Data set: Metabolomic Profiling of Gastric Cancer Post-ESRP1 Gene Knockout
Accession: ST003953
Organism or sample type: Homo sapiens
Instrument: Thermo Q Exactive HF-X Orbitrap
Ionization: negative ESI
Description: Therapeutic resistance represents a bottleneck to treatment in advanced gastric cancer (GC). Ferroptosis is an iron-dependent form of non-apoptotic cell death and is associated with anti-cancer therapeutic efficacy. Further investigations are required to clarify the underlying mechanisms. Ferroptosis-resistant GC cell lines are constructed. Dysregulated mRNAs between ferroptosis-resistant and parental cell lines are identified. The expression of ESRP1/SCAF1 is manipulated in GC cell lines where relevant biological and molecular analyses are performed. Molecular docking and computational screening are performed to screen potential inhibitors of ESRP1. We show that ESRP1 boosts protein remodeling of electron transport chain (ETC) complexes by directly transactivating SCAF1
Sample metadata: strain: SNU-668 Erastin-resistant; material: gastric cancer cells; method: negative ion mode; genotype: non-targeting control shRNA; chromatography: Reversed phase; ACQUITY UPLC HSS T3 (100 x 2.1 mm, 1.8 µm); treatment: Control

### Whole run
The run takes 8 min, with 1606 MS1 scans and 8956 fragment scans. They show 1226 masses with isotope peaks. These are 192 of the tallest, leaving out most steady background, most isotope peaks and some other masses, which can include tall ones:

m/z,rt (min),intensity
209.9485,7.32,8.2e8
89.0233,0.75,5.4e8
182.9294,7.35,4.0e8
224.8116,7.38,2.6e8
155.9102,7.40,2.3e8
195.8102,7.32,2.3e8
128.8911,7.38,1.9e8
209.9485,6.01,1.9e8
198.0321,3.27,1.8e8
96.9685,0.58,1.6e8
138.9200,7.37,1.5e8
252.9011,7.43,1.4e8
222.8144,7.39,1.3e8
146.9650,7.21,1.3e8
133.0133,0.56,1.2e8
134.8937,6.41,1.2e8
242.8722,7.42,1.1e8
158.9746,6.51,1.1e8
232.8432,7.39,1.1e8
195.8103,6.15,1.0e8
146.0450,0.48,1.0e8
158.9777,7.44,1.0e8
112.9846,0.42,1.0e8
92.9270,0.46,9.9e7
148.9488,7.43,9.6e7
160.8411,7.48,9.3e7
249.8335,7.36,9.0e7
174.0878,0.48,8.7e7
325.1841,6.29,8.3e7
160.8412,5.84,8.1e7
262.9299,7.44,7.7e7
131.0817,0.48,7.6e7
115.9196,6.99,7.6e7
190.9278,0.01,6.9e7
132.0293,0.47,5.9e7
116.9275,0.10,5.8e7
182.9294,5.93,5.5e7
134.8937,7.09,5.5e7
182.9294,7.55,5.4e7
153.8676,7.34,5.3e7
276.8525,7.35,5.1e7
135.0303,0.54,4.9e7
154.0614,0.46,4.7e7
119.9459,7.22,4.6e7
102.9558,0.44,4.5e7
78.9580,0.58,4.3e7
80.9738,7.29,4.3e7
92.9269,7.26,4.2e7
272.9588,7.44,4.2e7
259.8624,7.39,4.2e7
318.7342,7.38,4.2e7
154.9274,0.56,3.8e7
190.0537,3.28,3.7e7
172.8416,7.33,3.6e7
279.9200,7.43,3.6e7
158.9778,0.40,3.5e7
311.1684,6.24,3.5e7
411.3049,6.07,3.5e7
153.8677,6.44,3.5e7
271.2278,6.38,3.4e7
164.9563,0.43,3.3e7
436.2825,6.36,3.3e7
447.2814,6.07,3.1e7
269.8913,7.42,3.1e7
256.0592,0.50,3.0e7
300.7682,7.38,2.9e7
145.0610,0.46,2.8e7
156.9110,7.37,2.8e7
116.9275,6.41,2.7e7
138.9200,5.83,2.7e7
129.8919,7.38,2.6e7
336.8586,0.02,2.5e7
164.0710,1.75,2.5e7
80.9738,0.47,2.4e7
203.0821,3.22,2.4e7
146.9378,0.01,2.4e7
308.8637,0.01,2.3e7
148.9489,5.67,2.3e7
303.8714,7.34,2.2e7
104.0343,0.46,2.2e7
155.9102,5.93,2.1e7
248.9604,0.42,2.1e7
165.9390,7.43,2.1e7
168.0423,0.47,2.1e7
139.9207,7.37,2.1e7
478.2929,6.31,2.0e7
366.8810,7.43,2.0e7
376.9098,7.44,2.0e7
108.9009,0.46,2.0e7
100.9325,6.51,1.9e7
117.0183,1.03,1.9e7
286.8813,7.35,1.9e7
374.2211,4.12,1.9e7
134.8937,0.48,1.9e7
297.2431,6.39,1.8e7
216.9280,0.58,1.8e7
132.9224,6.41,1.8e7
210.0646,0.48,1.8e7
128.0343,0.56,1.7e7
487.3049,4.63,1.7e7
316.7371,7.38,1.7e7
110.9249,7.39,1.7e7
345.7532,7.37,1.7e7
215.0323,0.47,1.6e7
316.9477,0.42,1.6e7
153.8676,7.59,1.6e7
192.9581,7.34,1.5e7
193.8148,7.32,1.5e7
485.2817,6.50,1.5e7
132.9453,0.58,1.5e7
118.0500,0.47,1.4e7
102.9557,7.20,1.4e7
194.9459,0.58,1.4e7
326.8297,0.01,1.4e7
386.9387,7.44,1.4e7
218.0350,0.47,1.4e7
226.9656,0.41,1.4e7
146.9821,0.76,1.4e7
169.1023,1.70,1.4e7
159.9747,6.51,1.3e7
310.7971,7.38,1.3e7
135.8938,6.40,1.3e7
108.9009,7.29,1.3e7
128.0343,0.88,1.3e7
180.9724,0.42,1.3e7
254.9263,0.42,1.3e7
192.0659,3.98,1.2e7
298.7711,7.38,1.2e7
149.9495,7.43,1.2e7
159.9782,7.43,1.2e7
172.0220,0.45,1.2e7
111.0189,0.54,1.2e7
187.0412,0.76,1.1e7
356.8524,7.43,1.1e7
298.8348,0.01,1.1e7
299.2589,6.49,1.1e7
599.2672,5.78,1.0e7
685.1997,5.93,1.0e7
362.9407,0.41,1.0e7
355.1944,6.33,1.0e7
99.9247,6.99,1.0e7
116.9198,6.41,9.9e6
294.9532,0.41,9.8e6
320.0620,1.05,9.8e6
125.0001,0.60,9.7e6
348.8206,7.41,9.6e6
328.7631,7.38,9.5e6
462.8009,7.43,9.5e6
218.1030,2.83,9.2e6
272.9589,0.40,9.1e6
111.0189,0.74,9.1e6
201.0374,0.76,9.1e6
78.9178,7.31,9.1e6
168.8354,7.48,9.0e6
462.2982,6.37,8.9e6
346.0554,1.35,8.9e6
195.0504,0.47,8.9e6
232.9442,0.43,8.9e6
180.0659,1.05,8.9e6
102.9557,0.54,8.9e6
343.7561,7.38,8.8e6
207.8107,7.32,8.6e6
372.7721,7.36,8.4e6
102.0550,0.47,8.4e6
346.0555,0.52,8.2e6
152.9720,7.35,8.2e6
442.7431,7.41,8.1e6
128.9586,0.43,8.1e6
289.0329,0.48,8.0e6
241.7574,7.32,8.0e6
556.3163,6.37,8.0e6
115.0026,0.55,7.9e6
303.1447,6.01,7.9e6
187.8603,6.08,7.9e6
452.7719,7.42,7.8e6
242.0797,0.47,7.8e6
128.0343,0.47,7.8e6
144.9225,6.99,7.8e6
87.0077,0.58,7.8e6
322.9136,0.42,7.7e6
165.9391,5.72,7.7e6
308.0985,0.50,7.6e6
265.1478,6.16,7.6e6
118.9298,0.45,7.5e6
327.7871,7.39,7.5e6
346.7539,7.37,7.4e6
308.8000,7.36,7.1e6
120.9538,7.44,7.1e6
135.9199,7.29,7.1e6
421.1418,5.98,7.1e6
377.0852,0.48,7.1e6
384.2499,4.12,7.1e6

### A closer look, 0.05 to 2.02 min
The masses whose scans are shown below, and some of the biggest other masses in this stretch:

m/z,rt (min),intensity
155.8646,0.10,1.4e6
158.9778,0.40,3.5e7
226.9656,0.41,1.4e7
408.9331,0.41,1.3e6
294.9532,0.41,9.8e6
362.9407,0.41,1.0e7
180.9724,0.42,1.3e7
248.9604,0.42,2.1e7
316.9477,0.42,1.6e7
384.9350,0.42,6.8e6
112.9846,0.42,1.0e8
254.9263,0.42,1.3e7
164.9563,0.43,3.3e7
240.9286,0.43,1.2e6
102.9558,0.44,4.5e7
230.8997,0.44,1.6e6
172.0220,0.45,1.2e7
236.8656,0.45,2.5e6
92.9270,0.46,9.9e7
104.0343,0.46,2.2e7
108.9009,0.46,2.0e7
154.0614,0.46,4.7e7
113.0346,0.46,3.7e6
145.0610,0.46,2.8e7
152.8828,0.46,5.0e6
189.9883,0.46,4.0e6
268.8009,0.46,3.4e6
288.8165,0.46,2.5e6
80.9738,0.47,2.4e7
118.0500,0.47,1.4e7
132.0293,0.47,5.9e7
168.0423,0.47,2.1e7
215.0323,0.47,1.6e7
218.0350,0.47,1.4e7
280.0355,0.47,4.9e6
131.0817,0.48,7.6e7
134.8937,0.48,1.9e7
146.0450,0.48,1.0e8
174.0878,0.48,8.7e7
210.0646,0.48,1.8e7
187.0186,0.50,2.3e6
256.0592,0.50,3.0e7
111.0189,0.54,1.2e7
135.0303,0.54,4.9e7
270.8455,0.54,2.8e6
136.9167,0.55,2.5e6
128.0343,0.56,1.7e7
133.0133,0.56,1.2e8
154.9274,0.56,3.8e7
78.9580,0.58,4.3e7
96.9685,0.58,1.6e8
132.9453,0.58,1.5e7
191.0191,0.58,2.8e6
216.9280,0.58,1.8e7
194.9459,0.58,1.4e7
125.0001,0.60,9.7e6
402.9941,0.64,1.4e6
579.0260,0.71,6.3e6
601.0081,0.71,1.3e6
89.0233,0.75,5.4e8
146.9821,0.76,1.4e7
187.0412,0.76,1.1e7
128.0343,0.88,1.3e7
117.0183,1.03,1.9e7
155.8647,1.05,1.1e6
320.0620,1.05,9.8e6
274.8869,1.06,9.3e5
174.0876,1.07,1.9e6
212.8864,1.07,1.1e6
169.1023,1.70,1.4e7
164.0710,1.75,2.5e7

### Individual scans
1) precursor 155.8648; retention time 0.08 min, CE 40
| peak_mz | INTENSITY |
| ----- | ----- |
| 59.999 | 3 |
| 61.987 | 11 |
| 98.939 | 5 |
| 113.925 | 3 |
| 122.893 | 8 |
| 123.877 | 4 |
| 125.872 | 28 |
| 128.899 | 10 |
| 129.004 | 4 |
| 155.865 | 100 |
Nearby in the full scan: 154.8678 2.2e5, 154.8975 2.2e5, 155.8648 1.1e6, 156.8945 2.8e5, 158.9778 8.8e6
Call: Reads as inorganic or metal-containing ion. Confidence 0.80.

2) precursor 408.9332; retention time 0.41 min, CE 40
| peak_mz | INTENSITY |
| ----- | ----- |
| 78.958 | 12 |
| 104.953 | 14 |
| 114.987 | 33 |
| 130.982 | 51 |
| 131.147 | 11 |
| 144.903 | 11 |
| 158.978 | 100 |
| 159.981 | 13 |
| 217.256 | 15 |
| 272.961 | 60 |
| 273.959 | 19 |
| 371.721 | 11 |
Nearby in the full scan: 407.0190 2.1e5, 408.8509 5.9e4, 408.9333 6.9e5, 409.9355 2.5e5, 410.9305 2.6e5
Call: Reads as inorganic or metal-containing ion. Confidence 0.80.

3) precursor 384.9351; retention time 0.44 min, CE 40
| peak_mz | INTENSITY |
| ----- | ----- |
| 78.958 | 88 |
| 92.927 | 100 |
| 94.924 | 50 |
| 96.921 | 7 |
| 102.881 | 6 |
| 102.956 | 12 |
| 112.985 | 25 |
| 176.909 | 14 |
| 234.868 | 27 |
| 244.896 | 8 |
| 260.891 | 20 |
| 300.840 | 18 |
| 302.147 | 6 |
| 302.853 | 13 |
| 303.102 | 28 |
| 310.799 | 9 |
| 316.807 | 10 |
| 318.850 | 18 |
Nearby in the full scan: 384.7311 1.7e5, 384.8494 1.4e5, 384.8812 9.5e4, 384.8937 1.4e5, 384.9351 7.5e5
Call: Reads as inorganic or metal-containing ion. Confidence 0.65.

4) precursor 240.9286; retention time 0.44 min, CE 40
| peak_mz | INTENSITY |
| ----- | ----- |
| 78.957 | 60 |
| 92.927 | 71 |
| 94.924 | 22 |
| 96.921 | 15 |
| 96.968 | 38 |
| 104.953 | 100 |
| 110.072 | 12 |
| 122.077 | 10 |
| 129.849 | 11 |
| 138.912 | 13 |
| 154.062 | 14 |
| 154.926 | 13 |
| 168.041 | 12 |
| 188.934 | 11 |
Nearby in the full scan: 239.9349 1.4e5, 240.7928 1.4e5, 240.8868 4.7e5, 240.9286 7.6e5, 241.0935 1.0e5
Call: Reads as inorganic or metal-containing ion. Confidence 0.65. The spectrum may be mixed.

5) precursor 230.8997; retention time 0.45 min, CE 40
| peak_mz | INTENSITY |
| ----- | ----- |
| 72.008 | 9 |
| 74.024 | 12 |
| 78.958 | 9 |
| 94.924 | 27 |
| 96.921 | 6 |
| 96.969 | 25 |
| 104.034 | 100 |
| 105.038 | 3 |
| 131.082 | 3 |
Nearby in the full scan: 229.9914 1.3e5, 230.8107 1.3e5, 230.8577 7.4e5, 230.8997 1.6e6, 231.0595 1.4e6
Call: Reads as inorganic or metal-containing ion. Confidence 0.80. The spectrum may be mixed.

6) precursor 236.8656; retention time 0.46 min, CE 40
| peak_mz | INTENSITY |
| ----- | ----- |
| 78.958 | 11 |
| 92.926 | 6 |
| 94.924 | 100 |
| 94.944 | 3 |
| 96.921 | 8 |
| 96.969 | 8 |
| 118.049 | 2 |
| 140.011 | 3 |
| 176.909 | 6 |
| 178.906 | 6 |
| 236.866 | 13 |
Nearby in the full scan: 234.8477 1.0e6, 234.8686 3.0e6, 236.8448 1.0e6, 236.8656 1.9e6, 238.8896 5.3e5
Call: Reads as inorganic or metal-containing ion. Confidence 0.80.

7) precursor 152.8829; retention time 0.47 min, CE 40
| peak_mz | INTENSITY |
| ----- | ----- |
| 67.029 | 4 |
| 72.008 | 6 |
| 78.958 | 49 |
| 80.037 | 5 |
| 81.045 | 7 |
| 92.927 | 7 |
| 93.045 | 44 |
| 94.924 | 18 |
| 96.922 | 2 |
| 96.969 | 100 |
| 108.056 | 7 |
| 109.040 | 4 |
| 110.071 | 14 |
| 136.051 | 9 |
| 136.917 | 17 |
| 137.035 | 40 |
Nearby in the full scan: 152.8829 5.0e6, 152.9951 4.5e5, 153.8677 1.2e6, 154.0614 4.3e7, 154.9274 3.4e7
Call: No annotation.

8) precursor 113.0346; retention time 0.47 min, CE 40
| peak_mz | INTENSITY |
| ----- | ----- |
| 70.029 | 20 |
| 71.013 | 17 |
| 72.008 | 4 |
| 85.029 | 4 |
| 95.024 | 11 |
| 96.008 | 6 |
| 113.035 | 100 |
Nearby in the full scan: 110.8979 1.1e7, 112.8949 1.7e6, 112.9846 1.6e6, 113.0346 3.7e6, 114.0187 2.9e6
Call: Ion C4H5N2O2-, likely [M-H]- of C4H6N2O2; structure open. Confidence 0.82.
Peaks:
m/z 70.029 C3H4NO- loss of HNCO
m/z 71.013 C3H3O2- loss of CH2N2
m/z 72.008 C2H2NO2- loss of C2H3N
m/z 95.024 C4H3N2O- loss of H2O
m/z 96.008 C4H2NO2- loss of NH3
m/z 113.035 C4H5N2O2- (precursor)

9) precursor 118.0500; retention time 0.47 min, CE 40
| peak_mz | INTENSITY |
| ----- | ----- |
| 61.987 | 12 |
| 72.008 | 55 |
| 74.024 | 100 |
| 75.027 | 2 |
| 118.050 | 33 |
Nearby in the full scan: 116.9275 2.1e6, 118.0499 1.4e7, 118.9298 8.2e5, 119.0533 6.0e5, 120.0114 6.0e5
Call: Precursor loses C2H6O to 72.008, C4H8 to 61.987.

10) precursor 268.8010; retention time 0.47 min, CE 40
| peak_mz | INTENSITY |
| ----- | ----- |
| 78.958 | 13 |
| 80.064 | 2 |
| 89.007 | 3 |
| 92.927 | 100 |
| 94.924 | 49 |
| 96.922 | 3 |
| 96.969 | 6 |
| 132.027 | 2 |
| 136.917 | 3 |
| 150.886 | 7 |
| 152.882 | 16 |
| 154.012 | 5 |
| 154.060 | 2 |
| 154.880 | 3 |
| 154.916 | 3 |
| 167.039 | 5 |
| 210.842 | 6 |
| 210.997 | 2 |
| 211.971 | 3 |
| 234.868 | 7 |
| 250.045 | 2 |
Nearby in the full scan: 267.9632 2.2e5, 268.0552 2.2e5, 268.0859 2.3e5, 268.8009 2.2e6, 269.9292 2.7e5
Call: Reads as inorganic or metal-containing ion. Confidence 0.80.

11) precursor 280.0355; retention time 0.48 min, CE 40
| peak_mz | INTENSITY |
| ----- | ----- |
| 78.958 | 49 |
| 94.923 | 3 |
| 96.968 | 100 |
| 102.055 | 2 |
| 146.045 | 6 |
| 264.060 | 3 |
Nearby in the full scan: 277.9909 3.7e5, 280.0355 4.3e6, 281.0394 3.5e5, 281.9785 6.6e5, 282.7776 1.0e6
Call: Formula candidates: C5H16NO8P2- 0.66. If C5H16NO8P2-: fragment formulas: 146.045 C5H8NO4-, 96.968 H2O4P-, 78.958 O3P-.

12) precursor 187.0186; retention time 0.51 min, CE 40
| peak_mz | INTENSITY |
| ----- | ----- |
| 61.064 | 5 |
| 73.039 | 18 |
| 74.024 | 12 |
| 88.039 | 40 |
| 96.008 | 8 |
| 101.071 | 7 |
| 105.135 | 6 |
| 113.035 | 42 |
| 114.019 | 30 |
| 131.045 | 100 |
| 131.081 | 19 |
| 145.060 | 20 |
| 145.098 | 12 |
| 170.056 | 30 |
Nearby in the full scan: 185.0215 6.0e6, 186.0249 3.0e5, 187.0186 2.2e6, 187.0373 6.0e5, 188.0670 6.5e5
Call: Formula candidates: C6H7N2O3S- 0.26.

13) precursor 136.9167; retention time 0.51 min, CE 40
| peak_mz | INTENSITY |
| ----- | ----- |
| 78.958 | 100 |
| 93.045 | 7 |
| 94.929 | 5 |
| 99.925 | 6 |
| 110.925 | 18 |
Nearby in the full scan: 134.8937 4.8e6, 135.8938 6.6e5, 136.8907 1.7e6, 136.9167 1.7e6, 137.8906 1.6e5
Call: Reads as inorganic or metal-containing ion. Confidence 0.80. The spectrum may be mixed.

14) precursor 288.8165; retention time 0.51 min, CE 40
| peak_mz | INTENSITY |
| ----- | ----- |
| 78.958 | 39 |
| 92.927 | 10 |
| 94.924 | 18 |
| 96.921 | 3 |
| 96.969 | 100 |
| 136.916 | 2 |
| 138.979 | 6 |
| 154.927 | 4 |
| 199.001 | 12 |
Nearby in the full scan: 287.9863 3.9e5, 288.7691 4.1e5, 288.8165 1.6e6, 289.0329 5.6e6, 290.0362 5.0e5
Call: Reads as inorganic or metal-containing ion. Confidence 0.80. The spectrum may be mixed.

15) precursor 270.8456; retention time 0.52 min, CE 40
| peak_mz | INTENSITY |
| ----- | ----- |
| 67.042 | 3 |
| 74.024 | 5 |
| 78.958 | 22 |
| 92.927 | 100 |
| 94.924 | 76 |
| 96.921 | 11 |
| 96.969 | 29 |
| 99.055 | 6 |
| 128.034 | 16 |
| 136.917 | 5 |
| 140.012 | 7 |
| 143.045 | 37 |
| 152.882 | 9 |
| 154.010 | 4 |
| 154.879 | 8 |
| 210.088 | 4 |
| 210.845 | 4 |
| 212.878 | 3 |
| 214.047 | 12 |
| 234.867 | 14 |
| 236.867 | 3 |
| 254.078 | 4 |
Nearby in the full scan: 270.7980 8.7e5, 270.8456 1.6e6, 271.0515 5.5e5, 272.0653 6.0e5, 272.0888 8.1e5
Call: Reads as inorganic or metal-containing ion. Confidence 0.80.

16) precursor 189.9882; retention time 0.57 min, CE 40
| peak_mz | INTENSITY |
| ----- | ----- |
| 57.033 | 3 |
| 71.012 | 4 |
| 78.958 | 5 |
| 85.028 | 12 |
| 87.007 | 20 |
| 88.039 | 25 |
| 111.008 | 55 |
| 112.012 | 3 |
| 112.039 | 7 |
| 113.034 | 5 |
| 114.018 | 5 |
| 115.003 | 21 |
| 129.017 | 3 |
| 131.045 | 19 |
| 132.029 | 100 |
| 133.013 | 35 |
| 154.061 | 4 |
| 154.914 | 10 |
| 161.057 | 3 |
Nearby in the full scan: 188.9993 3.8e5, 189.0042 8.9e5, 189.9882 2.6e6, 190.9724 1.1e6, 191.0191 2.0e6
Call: Unknown.

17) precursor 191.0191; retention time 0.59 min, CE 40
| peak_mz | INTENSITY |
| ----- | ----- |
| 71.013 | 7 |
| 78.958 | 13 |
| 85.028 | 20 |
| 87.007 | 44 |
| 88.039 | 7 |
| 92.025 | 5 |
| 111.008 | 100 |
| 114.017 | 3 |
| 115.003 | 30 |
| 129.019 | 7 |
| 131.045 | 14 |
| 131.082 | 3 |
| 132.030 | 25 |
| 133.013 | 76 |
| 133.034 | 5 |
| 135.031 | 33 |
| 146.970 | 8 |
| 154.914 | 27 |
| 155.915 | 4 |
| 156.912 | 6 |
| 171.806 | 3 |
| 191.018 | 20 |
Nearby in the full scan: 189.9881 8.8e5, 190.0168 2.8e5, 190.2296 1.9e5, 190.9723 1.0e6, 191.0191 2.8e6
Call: [M-H]- of C6H8O7; best candidate, uncertain: Citric acid, O=C(O)CC(O)(CC(=O)O)C(=O)O. Confidence 0.60.
Peaks:
m/z 71.013 C3H3O2- loss of C3H4O5
m/z 85.028 C4H5O2- loss of C2H2O5
m/z 87.007 C3H3O3- loss of C3H4O4
m/z 111.008 C5H3O3- loss of CH4O4
m/z 115.003 C4H3O4- loss of C2H4O3
m/z 129.019 C5H5O4- loss of CH2O3
m/z 133.013 C4H5O5- loss of C2H2O2
m/z 191.018 C6H7O7- (precursor)
Possible structures for C6H8O7 [M-H]- (probability):
0.60 Citric acid, O=C(O)CC(O)(CC(=O)O)C(=O)O
0.08 4-(carboxymethoxy)-3-hydroxy-4-oxobutanoic acid, O=C(O)COC(=O)C(O)CC(=O)O
0.03 2-(dioxiran-3-ylmethyl)-2-hydroxybutanedioic acid, O=C(O)CC(O)(CC1OO1)C(=O)O
0.29 not listed

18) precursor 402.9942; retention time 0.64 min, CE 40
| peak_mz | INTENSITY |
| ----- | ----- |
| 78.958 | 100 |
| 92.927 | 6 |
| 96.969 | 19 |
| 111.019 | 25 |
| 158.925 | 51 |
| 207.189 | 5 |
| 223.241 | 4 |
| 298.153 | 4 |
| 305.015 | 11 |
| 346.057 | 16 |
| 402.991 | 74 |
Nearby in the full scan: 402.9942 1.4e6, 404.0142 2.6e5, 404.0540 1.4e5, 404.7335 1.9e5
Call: Likely Uridine 5'-diphosphate, O=c1ccn(C2OC(COP(=O)(O)OP(=O)(O)O)C(O)C2O)c(=O)[nH]1 (C9H14N2O12P2, [M-H]-). Confidence 0.87.
Peaks:
m/z 78.958 O3P- metaphosphate
m/z 96.969 H2O4P- dihydrogen phosphate
m/z 111.019 C4H3N2O2- (piece *n1ccc(=O)[nH]c1=O)
m/z 305.015 C9H10N2O8P- (piece *P(=O)(O)OCC1OC(n2ccc(=O)[nH]c2=O)C(O)C1O)
m/z 402.991 C9H13N2O12P2- (precursor)
Possible structures for C9H14N2O12P2 [M-H]- (probability):
0.87 Uridine 5'-diphosphate, O=c1ccn(C2OC(COP(=O)(O)OP(=O)(O)O)C(O)C2O)c(=O)[nH]1
0.13 not listed

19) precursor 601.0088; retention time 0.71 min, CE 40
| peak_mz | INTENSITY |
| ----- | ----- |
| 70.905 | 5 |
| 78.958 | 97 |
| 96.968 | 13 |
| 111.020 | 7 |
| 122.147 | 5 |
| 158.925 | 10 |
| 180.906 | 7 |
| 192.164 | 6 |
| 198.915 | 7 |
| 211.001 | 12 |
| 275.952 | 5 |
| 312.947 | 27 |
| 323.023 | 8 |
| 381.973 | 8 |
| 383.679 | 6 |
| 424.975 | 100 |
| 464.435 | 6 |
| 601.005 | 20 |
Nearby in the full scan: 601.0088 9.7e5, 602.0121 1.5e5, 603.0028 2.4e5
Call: Likely Uridine 5'-diphosphoglucuronic acid, O=C(O)C1OC(OP(=O)(O)OP(=O)(O)OCC2OC(n3ccc(=O)[nH]c3=O)C(O)C2O)C(O)C(O)C1O or a close isomer (C15H22N2O18P2, [M+Na-2H]-). This ion alone may not settle the call. Confidence 0.82.
Peaks:
m/z 78.958 O3P-
m/z 96.968 H2O4P-
m/z 601.005 C15H20N2NaO18P2- (precursor)

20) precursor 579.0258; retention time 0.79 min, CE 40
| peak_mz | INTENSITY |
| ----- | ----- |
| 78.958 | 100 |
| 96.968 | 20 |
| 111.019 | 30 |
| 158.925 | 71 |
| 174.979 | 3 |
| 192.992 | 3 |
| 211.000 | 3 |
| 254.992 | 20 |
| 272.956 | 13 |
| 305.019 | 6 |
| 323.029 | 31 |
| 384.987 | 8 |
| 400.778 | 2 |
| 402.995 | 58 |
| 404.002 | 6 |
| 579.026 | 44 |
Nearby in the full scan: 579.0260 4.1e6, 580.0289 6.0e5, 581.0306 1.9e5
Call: Elutes with scan 19, and together they fit one molecule, C15H22N2O18P2, as [M+Na-2H]- there and [M-H]- here. Uridine 5'-diphosphoglucuronic acid, C15H22N2O18P2, [M-H]-, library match (level 2). SMILES c1cn(C2OC(COP(=O)(O)OP(=O)(O)OC3OC(C(=O)O)C(O)C(O)C3O)C(O)C2O)c(=O)nc1O Stereochemistry is not determined.
Peaks:
m/z 78.958 O3P-
m/z 96.968 H2O4P-
m/z 111.019 C4H3N2O2-
m/z 174.979 C5H4O5P-
m/z 192.992 C4H7N2O3P2-
m/z 211.000 C5H8O7P-
m/z 305.019 C14H10O6P-
m/z 323.029 C14H12O7P-
m/z 402.995 C14H13O10P2-
m/z 579.026 C15H21N2O18P2- (precursor)

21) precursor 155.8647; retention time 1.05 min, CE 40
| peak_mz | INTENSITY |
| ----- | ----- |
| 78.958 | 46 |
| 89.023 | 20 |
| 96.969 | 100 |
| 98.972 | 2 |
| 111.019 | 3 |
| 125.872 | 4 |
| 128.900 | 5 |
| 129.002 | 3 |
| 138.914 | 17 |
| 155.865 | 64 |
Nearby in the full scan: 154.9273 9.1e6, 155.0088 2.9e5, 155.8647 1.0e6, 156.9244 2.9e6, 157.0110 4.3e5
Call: Reads as inorganic or metal-containing ion. Confidence 0.80.

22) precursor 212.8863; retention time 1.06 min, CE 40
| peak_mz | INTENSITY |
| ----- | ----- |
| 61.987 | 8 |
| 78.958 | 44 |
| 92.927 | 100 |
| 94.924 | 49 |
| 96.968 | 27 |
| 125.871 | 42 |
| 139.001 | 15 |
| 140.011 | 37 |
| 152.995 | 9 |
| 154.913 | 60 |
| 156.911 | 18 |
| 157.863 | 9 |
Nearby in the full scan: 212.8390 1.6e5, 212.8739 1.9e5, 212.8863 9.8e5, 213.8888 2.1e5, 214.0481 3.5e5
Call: Reads as inorganic or metal-containing ion. Confidence 0.80.

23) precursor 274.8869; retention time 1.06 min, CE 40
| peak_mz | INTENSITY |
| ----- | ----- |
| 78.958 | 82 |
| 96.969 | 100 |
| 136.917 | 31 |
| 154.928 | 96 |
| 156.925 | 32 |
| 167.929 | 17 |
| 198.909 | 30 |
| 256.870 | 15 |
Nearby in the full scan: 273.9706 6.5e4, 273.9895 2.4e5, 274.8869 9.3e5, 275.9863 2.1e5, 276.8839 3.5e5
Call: Reads as inorganic or metal-containing ion. Confidence 0.80.

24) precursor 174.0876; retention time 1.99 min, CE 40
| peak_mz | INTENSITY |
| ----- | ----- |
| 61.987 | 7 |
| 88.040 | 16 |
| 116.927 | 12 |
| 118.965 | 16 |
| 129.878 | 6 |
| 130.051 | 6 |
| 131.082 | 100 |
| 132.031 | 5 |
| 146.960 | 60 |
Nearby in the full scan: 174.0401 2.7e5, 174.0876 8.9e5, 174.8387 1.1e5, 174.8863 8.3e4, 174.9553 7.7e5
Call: [M-H]- of C6H13N3O3; best candidate, uncertain: Citrulline, NC(=O)NCCCC(N)C(=O)O. Confidence 0.52.
Peaks:
m/z 88.040 C3H6NO2- loss of C3H6N2O
m/z 130.051 C5H8NO3- loss of CH4N2
m/z 131.082 C5H11N2O2- loss of HNCO
Possible structures for C6H13N3O3 [M-H]- (probability):
0.52 Citrulline, NC(=O)NCCCC(N)C(=O)O
0.48 not listed

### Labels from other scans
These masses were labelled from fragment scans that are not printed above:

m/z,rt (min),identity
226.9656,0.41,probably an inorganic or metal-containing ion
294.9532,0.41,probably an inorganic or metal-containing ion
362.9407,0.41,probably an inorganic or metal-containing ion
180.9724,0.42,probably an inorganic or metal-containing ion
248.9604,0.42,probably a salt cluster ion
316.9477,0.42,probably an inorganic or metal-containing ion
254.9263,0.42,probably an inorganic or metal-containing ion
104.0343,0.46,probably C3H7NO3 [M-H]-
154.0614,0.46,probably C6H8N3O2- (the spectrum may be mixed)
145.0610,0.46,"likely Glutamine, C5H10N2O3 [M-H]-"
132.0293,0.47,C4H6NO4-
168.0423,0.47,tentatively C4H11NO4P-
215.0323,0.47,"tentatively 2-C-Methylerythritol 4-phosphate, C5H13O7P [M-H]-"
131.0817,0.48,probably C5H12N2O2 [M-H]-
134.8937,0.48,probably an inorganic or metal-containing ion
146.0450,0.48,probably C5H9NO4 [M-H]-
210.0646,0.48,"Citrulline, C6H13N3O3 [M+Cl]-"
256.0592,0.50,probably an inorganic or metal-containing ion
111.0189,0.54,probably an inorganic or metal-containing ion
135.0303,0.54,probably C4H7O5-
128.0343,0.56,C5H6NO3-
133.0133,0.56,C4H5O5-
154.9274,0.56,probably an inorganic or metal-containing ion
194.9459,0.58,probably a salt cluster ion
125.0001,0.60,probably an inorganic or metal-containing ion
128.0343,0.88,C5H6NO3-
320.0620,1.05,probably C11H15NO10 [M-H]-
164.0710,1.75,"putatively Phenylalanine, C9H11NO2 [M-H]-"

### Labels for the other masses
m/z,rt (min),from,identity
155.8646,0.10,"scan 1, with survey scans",probably an isotope peak of 153.8677
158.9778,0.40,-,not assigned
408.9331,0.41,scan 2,probably an inorganic or metal-containing ion
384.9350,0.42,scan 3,probably an inorganic or metal-containing ion
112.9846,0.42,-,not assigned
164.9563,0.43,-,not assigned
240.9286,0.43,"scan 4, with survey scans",probably an isotope peak of 238.9315
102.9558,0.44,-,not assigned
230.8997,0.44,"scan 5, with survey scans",probably an isotope peak of 228.9026
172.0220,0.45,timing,probably [M-H+HCOONa]- of the molecule that gives 104.0343 (C3H7NO3)
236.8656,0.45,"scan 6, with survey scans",probably an isotope peak of 234.8686
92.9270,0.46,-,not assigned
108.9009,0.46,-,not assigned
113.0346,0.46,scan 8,probably C4H6N2O2 [M-H]-
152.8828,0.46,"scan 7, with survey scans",probably an isotope peak of 150.8858
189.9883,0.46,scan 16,not assigned
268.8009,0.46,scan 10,probably an inorganic or metal-containing ion
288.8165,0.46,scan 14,probably an inorganic or metal-containing ion
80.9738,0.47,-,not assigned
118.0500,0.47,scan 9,not assigned
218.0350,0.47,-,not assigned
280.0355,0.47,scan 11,not assigned
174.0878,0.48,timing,probably [M-H]- of the molecule that gives 210.0646 (Citrulline)
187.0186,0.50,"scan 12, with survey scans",probably an isotope peak of 185.0216
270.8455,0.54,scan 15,probably an inorganic or metal-containing ion
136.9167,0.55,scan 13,probably an inorganic or metal-containing ion
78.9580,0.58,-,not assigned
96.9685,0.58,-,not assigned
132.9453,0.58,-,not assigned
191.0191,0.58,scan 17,"tentatively Citric acid, C6H8O7 [M-H]-"
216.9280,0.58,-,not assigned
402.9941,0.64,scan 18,"likely Uridine 5'-diphosphate, C9H14N2O12P2 [M-H]-"
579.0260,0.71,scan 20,"putatively Uridine 5'-diphosphoglucuronic acid or an isomer, C15H22N2O18P2 [M-H]-"
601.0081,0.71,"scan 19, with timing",probably [M+Na-2H]- of the molecule that gives 579.0260 (putatively Uridine 5'-diphosphoglucuronic acid or an isomer)
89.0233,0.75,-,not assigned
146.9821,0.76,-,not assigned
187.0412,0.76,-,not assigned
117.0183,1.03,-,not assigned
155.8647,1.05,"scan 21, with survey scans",probably an isotope peak of 153.8677
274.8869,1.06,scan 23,probably an inorganic or metal-containing ion
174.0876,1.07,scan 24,"tentatively Citrulline, C6H13N3O3 [M-H]-"
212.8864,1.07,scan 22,probably an inorganic or metal-containing ion
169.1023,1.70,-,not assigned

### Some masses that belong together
- At 0.46 min, 2 masses probably come from one molecule, C3H7NO3: 104.0343 [M-H]- and 172.0220 [M-H+HCOONa]-.
- At 0.48 min, 2 masses probably come from one molecule, Citrulline (C6H13N3O3): 210.0646 [M+Cl]- and 174.0878 [M-H]-.
- At 0.71 min, 2 masses probably come from one molecule, putatively Uridine 5'-diphosphoglucuronic acid or an isomer (C15H22N2O18P2): 579.0260 [M-H]- and 601.0081 [M+Na-2H]-.